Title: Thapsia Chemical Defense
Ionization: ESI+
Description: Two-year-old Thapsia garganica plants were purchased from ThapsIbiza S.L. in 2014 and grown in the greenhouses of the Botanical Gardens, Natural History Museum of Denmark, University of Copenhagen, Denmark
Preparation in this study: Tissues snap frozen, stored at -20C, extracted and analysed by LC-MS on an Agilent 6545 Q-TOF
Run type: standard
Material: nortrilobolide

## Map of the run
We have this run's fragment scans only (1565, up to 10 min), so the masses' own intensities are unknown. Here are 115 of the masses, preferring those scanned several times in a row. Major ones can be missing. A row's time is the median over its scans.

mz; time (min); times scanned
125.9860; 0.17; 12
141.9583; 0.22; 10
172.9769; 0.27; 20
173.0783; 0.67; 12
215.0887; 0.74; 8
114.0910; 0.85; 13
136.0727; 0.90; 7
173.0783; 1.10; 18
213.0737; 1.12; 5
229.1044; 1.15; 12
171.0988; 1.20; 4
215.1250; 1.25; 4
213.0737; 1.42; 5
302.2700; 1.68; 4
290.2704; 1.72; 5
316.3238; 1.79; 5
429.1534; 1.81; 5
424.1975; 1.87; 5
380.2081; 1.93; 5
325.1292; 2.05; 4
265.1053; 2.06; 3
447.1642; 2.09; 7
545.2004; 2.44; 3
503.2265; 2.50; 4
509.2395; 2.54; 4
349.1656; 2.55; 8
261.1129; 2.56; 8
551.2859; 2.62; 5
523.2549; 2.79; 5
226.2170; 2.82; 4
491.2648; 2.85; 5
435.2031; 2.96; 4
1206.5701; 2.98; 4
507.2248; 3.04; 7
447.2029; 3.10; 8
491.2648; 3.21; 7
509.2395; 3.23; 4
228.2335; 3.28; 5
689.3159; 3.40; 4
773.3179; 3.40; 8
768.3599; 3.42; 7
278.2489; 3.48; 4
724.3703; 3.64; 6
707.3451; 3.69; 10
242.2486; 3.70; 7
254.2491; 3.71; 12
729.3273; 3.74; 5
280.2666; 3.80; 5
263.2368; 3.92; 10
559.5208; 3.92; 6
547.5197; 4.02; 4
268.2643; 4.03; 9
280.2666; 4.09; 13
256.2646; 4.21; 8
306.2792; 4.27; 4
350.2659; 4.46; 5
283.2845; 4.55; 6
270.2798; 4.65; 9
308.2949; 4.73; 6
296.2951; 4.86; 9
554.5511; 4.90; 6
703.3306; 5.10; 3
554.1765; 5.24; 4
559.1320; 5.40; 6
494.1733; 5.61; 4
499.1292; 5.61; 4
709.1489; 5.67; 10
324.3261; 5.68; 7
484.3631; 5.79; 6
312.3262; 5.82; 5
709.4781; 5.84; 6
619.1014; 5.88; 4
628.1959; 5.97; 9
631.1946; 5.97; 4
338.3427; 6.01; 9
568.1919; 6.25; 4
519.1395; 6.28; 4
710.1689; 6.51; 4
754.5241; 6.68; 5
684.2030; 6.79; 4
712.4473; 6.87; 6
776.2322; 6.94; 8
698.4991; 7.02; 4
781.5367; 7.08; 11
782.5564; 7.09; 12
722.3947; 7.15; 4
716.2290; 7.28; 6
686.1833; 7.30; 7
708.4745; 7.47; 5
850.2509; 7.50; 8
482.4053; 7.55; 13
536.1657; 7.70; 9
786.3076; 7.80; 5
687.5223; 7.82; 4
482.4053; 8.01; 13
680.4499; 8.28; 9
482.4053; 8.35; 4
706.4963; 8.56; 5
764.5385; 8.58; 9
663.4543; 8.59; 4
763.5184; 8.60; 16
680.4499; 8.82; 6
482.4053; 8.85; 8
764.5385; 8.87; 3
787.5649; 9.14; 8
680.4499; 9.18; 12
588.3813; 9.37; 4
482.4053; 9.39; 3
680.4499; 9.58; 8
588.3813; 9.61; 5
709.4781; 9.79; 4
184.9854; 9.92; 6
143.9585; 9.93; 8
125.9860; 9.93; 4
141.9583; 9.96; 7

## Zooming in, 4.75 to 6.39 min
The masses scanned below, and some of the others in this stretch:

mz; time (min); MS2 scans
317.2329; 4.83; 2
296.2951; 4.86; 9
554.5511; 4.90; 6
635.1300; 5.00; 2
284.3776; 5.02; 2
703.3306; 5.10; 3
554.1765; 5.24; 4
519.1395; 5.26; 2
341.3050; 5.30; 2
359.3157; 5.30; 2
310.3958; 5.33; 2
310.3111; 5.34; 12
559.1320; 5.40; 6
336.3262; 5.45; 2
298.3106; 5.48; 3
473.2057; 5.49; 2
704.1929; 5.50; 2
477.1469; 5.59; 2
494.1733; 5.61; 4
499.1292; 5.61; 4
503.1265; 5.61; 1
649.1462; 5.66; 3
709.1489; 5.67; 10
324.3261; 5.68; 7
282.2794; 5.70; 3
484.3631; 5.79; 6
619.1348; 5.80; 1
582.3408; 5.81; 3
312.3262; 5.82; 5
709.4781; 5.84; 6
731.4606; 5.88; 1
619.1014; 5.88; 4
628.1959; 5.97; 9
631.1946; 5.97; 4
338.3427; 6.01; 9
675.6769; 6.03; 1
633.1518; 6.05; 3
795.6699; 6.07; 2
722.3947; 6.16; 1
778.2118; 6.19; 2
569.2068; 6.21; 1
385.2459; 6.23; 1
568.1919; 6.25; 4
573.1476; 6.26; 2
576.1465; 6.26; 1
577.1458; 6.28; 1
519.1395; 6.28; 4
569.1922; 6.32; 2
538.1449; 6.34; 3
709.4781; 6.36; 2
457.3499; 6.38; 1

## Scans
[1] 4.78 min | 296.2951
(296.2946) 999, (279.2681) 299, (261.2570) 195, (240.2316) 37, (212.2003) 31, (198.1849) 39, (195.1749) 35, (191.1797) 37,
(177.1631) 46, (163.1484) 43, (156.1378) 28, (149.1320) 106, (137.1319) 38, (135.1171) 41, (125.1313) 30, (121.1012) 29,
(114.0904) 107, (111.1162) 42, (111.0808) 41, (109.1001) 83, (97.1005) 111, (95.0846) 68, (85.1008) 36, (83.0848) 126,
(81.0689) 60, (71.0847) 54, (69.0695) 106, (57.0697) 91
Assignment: Tentatively the lipid FA 19:1 amide (C19H37NO, [M+H]+).
Assigned peaks: 296.2946 C19H38NO+ precursor; 279.2681 C19H35O+ (loss of NH3); 261.2570 C19H33+ (loss of H2O + NH3); 240.2316 C15H30NO+ (loss of C4H8); 212.2003 C13H26NO+ (loss of C6H12); 198.1849 C12H24NO+ (loss of C7H14); 195.1749 C13H23O+ (loss of C6H15N); 156.1378 C9H18NO+ (loss of C10H20); 149.1320 C11H17+; 137.1319 C10H17+ (loss of C9H21NO); 135.1171 C10H15+; 125.1313 C9H17+ (loss of C10H21NO); 121.1012 C9H13+; 114.0904 C6H12NO+ (loss of C13H26); 111.1162 C8H15+ (loss of C11H23NO); 111.0808 C7H11O+ (loss of C12H27N); 109.1001 C8H13+ (loss of C11H25NO); 97.1005 C7H13+ (loss of C12H25NO); 95.0846 C7H11+; 85.1008 C6H13+; 83.0848 C6H11+; 81.0689 C6H9+; 71.0847 C5H11+; 69.0695 C5H9+; 57.0697 C4H9+

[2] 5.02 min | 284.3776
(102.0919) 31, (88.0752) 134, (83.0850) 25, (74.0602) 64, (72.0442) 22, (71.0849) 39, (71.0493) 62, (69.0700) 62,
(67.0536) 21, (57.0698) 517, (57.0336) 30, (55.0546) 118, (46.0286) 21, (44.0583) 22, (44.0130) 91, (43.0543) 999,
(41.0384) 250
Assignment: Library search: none. Formula: undetermined. Small ions: 74.0602 C3H8NO+, 69.0700 C5H9+, 57.0698 C4H9+, 55.0546 C4H7+, 43.0543 C3H7+, 41.0384 C3H5+.

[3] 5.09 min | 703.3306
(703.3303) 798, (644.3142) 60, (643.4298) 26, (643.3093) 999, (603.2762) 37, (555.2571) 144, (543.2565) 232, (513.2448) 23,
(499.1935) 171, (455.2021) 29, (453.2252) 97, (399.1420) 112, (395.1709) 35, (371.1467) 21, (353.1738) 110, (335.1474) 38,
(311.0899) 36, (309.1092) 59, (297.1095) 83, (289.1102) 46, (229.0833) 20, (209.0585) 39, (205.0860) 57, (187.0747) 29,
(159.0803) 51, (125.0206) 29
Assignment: Best ion formula, uncertain: C35H52NaO13+.
Assigned peaks: 703.3303 C35H52NaO13+ precursor; 555.2571 C29H40NaO9+ (loss of C6H12O4); 499.1935 C25H32NaO9+; 289.1102 C9H21O10+; 205.0860 C12H13O3+; 159.0803 C11H11O+

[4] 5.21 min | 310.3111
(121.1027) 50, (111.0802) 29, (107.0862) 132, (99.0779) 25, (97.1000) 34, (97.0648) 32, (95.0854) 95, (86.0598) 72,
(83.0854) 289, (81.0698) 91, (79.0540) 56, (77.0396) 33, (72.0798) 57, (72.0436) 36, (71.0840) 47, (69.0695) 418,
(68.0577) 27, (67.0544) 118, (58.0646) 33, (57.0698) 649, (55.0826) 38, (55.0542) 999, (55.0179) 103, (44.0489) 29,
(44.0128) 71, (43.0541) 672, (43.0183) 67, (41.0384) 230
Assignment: Ion formula C20H40NO+; adduct and structure open.
Assigned peaks: 107.0862 C8H11+; 95.0854 C7H11+; 86.0598 C4H8NO+; 83.0854 C6H11+; 81.0698 C6H9+; 79.0540 C6H7+; 72.0798 C4H10N+; 69.0695 C5H9+; 67.0544 C5H7+; 57.0698 C4H9+; 55.0542 C4H7+; 55.0179 C3H3O+; 44.0128 CH2NO+; 43.0541 C3H7+; 43.0183 C2H3O+; 41.0384 C3H5+

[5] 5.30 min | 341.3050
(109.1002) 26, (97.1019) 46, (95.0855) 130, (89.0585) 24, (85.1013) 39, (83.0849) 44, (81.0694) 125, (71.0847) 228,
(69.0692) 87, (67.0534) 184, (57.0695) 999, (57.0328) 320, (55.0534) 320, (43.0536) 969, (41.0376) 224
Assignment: Ion formula C21H41O3+; adduct and structure open.
Assigned peaks: 97.1019 C7H13+; 95.0855 C7H11+; 83.0849 C6H11+; 81.0694 C6H9+; 71.0847 C5H11+; 69.0692 C5H9+; 67.0534 C5H7+; 57.0695 C4H9+; 57.0328 C3H5O+; 55.0534 C4H7+; 43.0536 C3H7+; 41.0376 C3H5+

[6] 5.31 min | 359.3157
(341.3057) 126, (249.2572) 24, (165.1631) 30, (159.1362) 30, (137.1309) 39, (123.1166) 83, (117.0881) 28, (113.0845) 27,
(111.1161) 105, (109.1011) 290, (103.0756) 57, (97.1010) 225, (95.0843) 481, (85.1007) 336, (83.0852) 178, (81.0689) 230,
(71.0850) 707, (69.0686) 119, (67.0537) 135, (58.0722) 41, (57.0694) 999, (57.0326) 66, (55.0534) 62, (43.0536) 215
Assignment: Lipid MG 18:0 (C21H42O4, [M+H]+), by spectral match. Branching and the place of the chain on the backbone are not determined.
Assigned peaks: 341.3057 C21H41O3+ (loss of H2O); 123.1166 C9H15+; 111.1161 C8H15+; 109.1011 C8H13+; 97.1010 C7H13+; 95.0843 C7H11+; 85.1007 C6H13+; 83.0852 C6H11+; 81.0689 C6H9+; 71.0850 C5H11+; 69.0686 C5H9+; 67.0537 C5H7+; 57.0694 C4H9+; 57.0326 C3H5O+; 55.0534 C4H7+

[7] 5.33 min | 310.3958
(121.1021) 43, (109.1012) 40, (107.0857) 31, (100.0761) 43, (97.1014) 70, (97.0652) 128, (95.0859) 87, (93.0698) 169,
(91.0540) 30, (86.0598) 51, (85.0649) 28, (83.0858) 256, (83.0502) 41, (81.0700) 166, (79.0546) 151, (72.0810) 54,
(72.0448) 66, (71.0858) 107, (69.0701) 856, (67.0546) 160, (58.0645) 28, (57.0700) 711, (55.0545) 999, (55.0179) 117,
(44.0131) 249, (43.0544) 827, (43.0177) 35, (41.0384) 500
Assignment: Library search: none. Formula: undetermined. Small ions: 97.1014 C7H13+, 97.0652 C6H9O+, 95.0859 C7H11+, 93.0698 C7H9+, 86.0598 C4H8NO+, 83.0858 C6H11+, 81.0700 C6H9+, 79.0546 C6H7+, 72.0810 C4H10N+, 72.0448 C3H6NO+, 71.0858 C5H11+, 69.0701 C5H9+, 67.0546 C5H7+, 57.0700 C4H9+, 55.0545 C4H7+, 55.0179 C3H3O+, 43.0544 C3H7+, 41.0384 C3H5+.

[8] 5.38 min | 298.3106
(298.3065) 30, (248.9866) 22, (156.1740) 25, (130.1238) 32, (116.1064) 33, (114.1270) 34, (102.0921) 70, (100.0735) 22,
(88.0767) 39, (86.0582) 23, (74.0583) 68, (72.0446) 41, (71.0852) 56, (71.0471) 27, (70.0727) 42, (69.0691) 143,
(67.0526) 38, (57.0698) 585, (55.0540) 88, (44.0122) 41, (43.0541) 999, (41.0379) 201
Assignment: Ion formula C19H40NO+; adduct and structure open.
Assigned peaks: 298.3065 C19H40NO+ precursor; 102.0921 C5H12NO+ (loss of C14H28); 72.0446 C3H6NO+; 71.0852 C5H11+; 69.0691 C5H9+; 57.0698 C4H9+; 55.0540 C4H7+; 44.0122 CH2NO+; 43.0541 C3H7+; 41.0379 C3H5+

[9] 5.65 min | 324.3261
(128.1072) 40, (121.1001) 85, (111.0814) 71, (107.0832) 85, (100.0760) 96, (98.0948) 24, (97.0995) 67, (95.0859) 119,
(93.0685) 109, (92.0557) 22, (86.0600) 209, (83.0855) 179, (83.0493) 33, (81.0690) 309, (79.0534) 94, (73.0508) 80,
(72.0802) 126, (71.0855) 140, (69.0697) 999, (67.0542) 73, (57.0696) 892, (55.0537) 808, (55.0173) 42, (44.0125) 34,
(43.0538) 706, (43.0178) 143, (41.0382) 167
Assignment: Best ion formula, uncertain: C21H42NO+.
Assigned peaks: 121.1001 C9H13+; 100.0760 C5H10NO+; 95.0859 C7H11+; 93.0685 C7H9+; 86.0600 C4H8NO+; 83.0855 C6H11+; 81.0690 C6H9+; 79.0534 C6H7+; 72.0802 C4H10N+; 71.0855 C5H11+; 69.0697 C5H9+; 67.0542 C5H7+; 57.0696 C4H9+; 55.0537 C4H7+; 55.0173 C3H3O+; 43.0538 C3H7+; 43.0178 C2H3O+; 41.0382 C3H5+

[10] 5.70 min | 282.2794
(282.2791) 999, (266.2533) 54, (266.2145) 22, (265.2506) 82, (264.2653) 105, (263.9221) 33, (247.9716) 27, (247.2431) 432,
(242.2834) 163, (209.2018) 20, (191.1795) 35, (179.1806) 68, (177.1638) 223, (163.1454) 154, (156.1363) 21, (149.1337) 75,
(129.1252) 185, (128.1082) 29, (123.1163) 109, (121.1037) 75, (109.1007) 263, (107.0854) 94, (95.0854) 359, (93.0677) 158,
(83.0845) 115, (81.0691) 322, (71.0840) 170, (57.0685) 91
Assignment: Ion formula C18H36NO+; adduct and structure open.
Assigned peaks: 282.2791 C18H36NO+ precursor; 265.2506 C18H33O+ (loss of NH3); 247.2431 C18H31+ (loss of H2O + NH3); 123.1163 C9H15+ (loss of C9H21NO); 109.1007 C8H13+ (loss of C10H23NO); 107.0854 C8H11+; 95.0854 C7H11+ (loss of C11H25NO); 83.0845 C6H11+ (loss of C12H25NO); 81.0691 C6H9+
Ranked candidates for C18H35NO [M+H]+: 11-(3-pentyloxiran-2-yl)undec-9-en-1-amine, CCCCCC1OC1CC=CCCCCCCCCN 5%; 2-aminooctadeca-3,12-dien-1-ol, CCCCCC=CCCCCCCCC=CC(N)CO 4%; none of these 91%

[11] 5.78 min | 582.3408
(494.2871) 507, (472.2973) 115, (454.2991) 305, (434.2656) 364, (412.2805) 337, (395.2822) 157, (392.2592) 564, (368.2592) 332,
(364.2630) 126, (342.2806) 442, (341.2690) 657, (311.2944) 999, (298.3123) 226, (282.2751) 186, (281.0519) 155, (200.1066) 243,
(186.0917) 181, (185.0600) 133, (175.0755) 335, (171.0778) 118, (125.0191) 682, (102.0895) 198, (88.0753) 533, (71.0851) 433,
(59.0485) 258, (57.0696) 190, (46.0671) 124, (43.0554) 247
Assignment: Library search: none. Formula: undetermined. Small ions: 88.0753 C4H10NO+, 71.0851 C5H11+, 59.0485 C3H7O+, 57.0696 C4H9+.

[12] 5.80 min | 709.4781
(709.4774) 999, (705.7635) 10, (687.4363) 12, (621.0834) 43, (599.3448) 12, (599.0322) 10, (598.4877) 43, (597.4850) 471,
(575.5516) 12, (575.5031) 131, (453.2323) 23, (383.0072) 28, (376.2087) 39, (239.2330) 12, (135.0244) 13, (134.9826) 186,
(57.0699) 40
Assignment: Ion formula C38H71NaO8P+; adduct and structure open.

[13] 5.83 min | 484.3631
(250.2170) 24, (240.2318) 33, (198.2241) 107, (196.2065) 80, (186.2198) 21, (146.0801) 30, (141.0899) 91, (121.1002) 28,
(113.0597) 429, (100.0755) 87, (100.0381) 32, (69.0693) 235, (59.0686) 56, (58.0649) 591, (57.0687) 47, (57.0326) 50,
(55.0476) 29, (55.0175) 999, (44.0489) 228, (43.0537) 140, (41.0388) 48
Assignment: Ion formula C27H50NO6+; adduct and structure open.
Assigned peaks: 196.2065 C13H26N+; 141.0899 C8H13O2+; 113.0597 C6H9O2+; 100.0755 C5H10NO+; 69.0693 C5H9+; 58.0649 C3H8N+; 57.0687 C4H9+; 57.0326 C3H5O+; 55.0175 C3H3O+; 44.0489 C2H6N+; 43.0537 C3H7+; 41.0388 C3H5+

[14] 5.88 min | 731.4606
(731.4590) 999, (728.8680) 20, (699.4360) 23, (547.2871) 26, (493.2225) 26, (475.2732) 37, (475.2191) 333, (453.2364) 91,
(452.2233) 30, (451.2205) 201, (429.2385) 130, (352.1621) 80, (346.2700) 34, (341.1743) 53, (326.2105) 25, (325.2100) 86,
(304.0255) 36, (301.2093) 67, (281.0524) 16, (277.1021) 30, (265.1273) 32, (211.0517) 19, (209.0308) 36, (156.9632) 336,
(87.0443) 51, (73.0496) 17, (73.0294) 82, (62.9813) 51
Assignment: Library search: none. Formula: undetermined. Small ions: 87.0443 C4H7O2+, 73.0294 C3H5O2+.

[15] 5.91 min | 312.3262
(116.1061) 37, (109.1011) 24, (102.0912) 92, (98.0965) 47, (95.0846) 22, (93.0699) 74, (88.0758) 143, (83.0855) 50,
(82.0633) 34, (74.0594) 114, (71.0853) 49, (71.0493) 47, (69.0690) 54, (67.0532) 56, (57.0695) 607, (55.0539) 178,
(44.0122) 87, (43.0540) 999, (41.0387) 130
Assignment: Likely formula C20H41NO ([M+H]+, ion C20H42NO+). Class: Fatty Acyls.
Assigned peaks: 102.0912 C5H12NO+; 98.0965 C6H12N+; 93.0699 C7H9+; 88.0758 C4H10NO+; 83.0855 C6H11+; 74.0594 C3H8NO+; 71.0853 C5H11+; 71.0493 C4H7O+; 69.0690 C5H9+; 67.0532 C5H7+; 57.0695 C4H9+; 55.0539 C4H7+; 44.0122 CH2NO+; 43.0540 C3H7+; 41.0387 C3H5+

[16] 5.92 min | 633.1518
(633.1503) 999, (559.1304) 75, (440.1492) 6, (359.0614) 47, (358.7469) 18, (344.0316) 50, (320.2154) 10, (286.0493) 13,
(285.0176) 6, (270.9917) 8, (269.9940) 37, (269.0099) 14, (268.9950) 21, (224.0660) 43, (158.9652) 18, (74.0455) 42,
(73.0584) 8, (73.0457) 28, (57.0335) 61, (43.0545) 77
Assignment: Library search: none. Formula: undetermined. Small ions: 57.0335 C3H5O+, 43.0545 C3H7+.

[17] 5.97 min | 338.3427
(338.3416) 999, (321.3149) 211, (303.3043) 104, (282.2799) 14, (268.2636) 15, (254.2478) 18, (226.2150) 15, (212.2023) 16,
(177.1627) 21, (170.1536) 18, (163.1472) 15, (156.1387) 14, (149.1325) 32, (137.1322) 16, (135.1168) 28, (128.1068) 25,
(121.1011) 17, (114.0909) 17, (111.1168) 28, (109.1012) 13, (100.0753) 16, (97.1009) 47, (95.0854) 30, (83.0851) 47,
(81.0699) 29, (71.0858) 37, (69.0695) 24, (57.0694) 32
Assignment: Ion formula C22H44NO+; adduct and structure open. Class: Fatty Acyls. Possibly formed in the source.
Assigned peaks: 338.3416 C22H44NO+ precursor; 321.3149 C22H41O+ (loss of NH3); 303.3043 C22H39+ (loss of H2O + NH3); 282.2799 C18H36NO+ (loss of C4H8); 268.2636 C17H34NO+ (loss of C5H10); 254.2478 C16H32NO+ (loss of C6H12); 226.2150 C14H28NO+ (loss of C8H16); 177.1627 C13H21+; 170.1536 C10H20NO+ (loss of C12H24); 163.1472 C12H19+; 156.1387 C9H18NO+ (loss of C13H26); 149.1325 C11H17+; 137.1322 C10H17+; 135.1168 C10H15+; 128.1068 C7H14NO+; 121.1011 C9H13+; 114.0909 C6H12NO+; 111.1168 C8H15+; 109.1012 C8H13+; 100.0753 C5H10NO+; 97.1009 C7H13+; 95.0854 C7H11+; 83.0851 C6H11+; 81.0699 C6H9+; 71.0858 C5H11+; 69.0695 C5H9+; 57.0694 C4H9+

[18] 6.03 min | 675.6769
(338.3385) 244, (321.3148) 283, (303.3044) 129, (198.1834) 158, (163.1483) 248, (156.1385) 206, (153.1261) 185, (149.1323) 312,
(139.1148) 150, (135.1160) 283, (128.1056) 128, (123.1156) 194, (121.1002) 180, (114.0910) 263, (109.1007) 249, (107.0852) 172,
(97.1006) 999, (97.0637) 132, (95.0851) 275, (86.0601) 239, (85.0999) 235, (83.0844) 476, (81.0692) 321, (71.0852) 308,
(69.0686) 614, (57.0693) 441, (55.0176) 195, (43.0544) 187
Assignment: Ion formula C44H87N2O2+; adduct and structure open.
Assigned peaks: 338.3385 C22H44NO+; 321.3148 C22H41O+; 303.3044 C22H39+; 198.1834 C12H24NO+; 163.1483 C12H19+; 156.1385 C9H18NO+; 153.1261 C10H17O+; 149.1323 C11H17+; 135.1160 C10H15+; 128.1056 C7H14NO+; 123.1156 C9H15+; 121.1002 C9H13+; 114.0910 C6H12NO+; 109.1007 C8H13+; 107.0852 C8H11+; 97.1006 C7H13+; 97.0637 C6H9O+; 95.0851 C7H11+; 86.0601 C4H8NO+; 85.0999 C6H13+; 83.0844 C6H11+; 81.0692 C6H9+; 71.0852 C5H11+; 69.0686 C5H9+; 57.0693 C4H9+; 55.0176 C3H3O+; 43.0544 C3H7+

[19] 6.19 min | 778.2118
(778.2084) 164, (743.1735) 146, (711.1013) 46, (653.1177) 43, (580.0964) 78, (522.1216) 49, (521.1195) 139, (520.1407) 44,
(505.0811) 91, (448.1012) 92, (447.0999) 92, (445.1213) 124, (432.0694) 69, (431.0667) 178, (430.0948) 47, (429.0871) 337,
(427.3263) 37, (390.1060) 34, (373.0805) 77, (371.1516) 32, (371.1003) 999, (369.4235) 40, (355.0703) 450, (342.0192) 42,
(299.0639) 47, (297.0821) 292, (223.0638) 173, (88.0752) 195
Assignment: Reads as siloxane background ion.

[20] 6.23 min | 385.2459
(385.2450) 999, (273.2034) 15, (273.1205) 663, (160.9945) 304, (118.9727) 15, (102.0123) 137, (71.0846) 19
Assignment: Likely formula C19H36N4S2 ([M+H]+, ion C19H37N4S2+).
Assigned peaks: 385.2450 C19H37N4S2+ precursor; 273.1205 C11H21N4S2+ (loss of C8H16)
Ranked candidates for C19H36N4S2 [M+H]+: 4,6-bis(octylsulfanyl)-1,3,5-triazin-2-amine, CCCCCCCCSc1nc(N)nc(SCCCCCCCC)n1 23%; 6-(dioctylamino)-1H-1,3,5-triazine-2,4-dithione, CCCCCCCCN(CCCCCCCC)c1nc(=S)[nH]c(=S)[nH]1 9%; CCCCC(CC)CSc1nc(N)nc(SCC(CC)CCCC)n1 (in silico) 7%; 6-[bis(2-ethylhexyl)amino]-1H-1,3,5-triazine-2,4-dithione, CCCCC(CC)CN(CC(CC)CCCC)c1nc(=S)[nH]c(=S)[nH]1 3%; none of these 58%

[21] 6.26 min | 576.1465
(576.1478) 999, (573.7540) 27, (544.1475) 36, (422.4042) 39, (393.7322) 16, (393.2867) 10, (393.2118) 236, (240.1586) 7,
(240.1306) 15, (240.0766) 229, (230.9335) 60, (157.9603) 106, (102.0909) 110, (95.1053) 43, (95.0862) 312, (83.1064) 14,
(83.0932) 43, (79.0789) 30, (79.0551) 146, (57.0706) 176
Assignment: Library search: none. Tentative formulas, best first: C23H31NO14P+, score 0.12. Small ions: 95.0862 C7H11+, 79.0551 C6H7+, 57.0706 C4H9+.

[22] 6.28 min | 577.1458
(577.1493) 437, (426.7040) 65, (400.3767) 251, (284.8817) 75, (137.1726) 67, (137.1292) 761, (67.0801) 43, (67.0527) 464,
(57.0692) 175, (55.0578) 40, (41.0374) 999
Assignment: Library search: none. Tentative formulas, best first: C32H26NaO9+, score 0.24; C24H30N2NaO11S+, score 0.09. Small ions: 57.0692 C4H9+, 41.0374 C3H5+.

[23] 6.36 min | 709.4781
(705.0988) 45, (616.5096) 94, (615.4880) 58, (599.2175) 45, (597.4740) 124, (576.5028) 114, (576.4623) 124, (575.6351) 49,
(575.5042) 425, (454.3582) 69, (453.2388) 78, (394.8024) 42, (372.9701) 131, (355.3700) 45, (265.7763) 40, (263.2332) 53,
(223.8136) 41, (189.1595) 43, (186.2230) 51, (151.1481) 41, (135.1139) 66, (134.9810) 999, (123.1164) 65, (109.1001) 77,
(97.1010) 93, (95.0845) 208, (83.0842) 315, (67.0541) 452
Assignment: Best ion formula, uncertain: C38H71NaO8P+.
Assigned peaks: 575.5042 C37H67O4+ (loss of CH4NaO4P); 453.2388 C22H39NaO6P+; 263.2332 C16H32NaO+; 151.1481 C11H19+; 134.9810 CH5NaO4P+; 123.1164 C9H15+; 109.1001 C8H13+; 97.1010 C7H13+; 95.0845 C7H11+; 83.0842 C6H11+; 67.0541 C5H7+
Ranked candidates for C38H71O8P [M+Na]+: CCCCCC=CCC=CCCCCCCCC(=O)OC(COC(=O)CCCCCCCCCCCCCCC)COP(=O)(O)OC 5%; CCCCCC=CCC=CCCCCCCCCCC(=O)OC(COC(=O)CCCCCCCCCCCCC)COP(=O)(O)OC 4%; CCCC=CCCCCCCCC(=O)OCC(COP(=O)(O)OC)OC(=O)CCCCCCCCCC=CCCCCCCCCC 4%; CCCCCCC=CCC=CCCCCCCCCCC(=O)OC(COC(=O)CCCCCCCCCCCC)COP(=O)(O)OC 4%; CCCCCCC=CCC=CCCCCCCCC(=O)OC(COC(=O)CCCCCCCCCCCCCC)COP(=O)(O)OC 4%; none of these 79%

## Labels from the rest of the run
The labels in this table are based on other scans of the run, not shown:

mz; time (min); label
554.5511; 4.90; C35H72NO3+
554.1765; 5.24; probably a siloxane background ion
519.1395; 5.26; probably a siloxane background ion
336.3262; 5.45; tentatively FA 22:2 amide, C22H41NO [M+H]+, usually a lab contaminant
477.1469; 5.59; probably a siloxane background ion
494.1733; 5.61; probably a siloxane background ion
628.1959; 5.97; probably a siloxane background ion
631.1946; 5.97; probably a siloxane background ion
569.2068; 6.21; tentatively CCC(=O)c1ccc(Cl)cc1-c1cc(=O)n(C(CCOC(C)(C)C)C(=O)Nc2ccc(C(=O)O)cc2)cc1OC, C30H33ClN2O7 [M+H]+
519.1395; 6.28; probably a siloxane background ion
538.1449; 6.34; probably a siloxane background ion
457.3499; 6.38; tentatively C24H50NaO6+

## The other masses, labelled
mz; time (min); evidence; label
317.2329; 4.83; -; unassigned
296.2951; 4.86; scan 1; tentatively FA 19:1 amide, C19H37NO [M+H]+, usually a lab contaminant
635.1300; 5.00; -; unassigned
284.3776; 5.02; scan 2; unassigned
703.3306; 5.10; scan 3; tentatively C35H52NaO13+
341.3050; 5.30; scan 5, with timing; probably [M+H-H2O]+ of the molecule that gives 359.3157 (putatively MG 18:0)
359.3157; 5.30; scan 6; putatively MG 18:0, C21H42O4 [M+H]+
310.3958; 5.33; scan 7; unassigned
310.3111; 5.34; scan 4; C20H40NO+
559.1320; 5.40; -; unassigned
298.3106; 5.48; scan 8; C19H40NO+
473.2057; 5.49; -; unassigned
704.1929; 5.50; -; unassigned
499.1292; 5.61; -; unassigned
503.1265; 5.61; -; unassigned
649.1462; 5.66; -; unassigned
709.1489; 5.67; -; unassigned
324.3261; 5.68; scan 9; tentatively C21H42NO+
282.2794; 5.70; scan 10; C18H36NO+
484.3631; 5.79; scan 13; C27H50NO6+
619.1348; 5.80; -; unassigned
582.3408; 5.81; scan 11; unassigned
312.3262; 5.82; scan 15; probably C20H41NO [M+H]+
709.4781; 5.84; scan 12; probably C38H71NaO8P+
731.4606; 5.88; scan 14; unassigned
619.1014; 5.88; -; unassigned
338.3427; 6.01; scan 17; C22H44NO+
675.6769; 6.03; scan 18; C44H87N2O2+
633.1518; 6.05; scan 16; unassigned
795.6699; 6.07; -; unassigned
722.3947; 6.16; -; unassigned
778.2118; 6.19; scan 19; probably a siloxane background ion
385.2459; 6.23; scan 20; probably C19H36N4S2 [M+H]+
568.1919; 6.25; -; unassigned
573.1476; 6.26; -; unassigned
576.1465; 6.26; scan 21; unassigned
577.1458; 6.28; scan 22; unassigned
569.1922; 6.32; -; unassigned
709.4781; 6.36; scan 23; tentatively C38H71NaO8P+

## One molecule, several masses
- At 5.30 min, 2 masses probably come from one molecule, putatively MG 18:0 (C21H42O4): 359.3157 [M+H]+ and 341.3050 [M+H-H2O]+.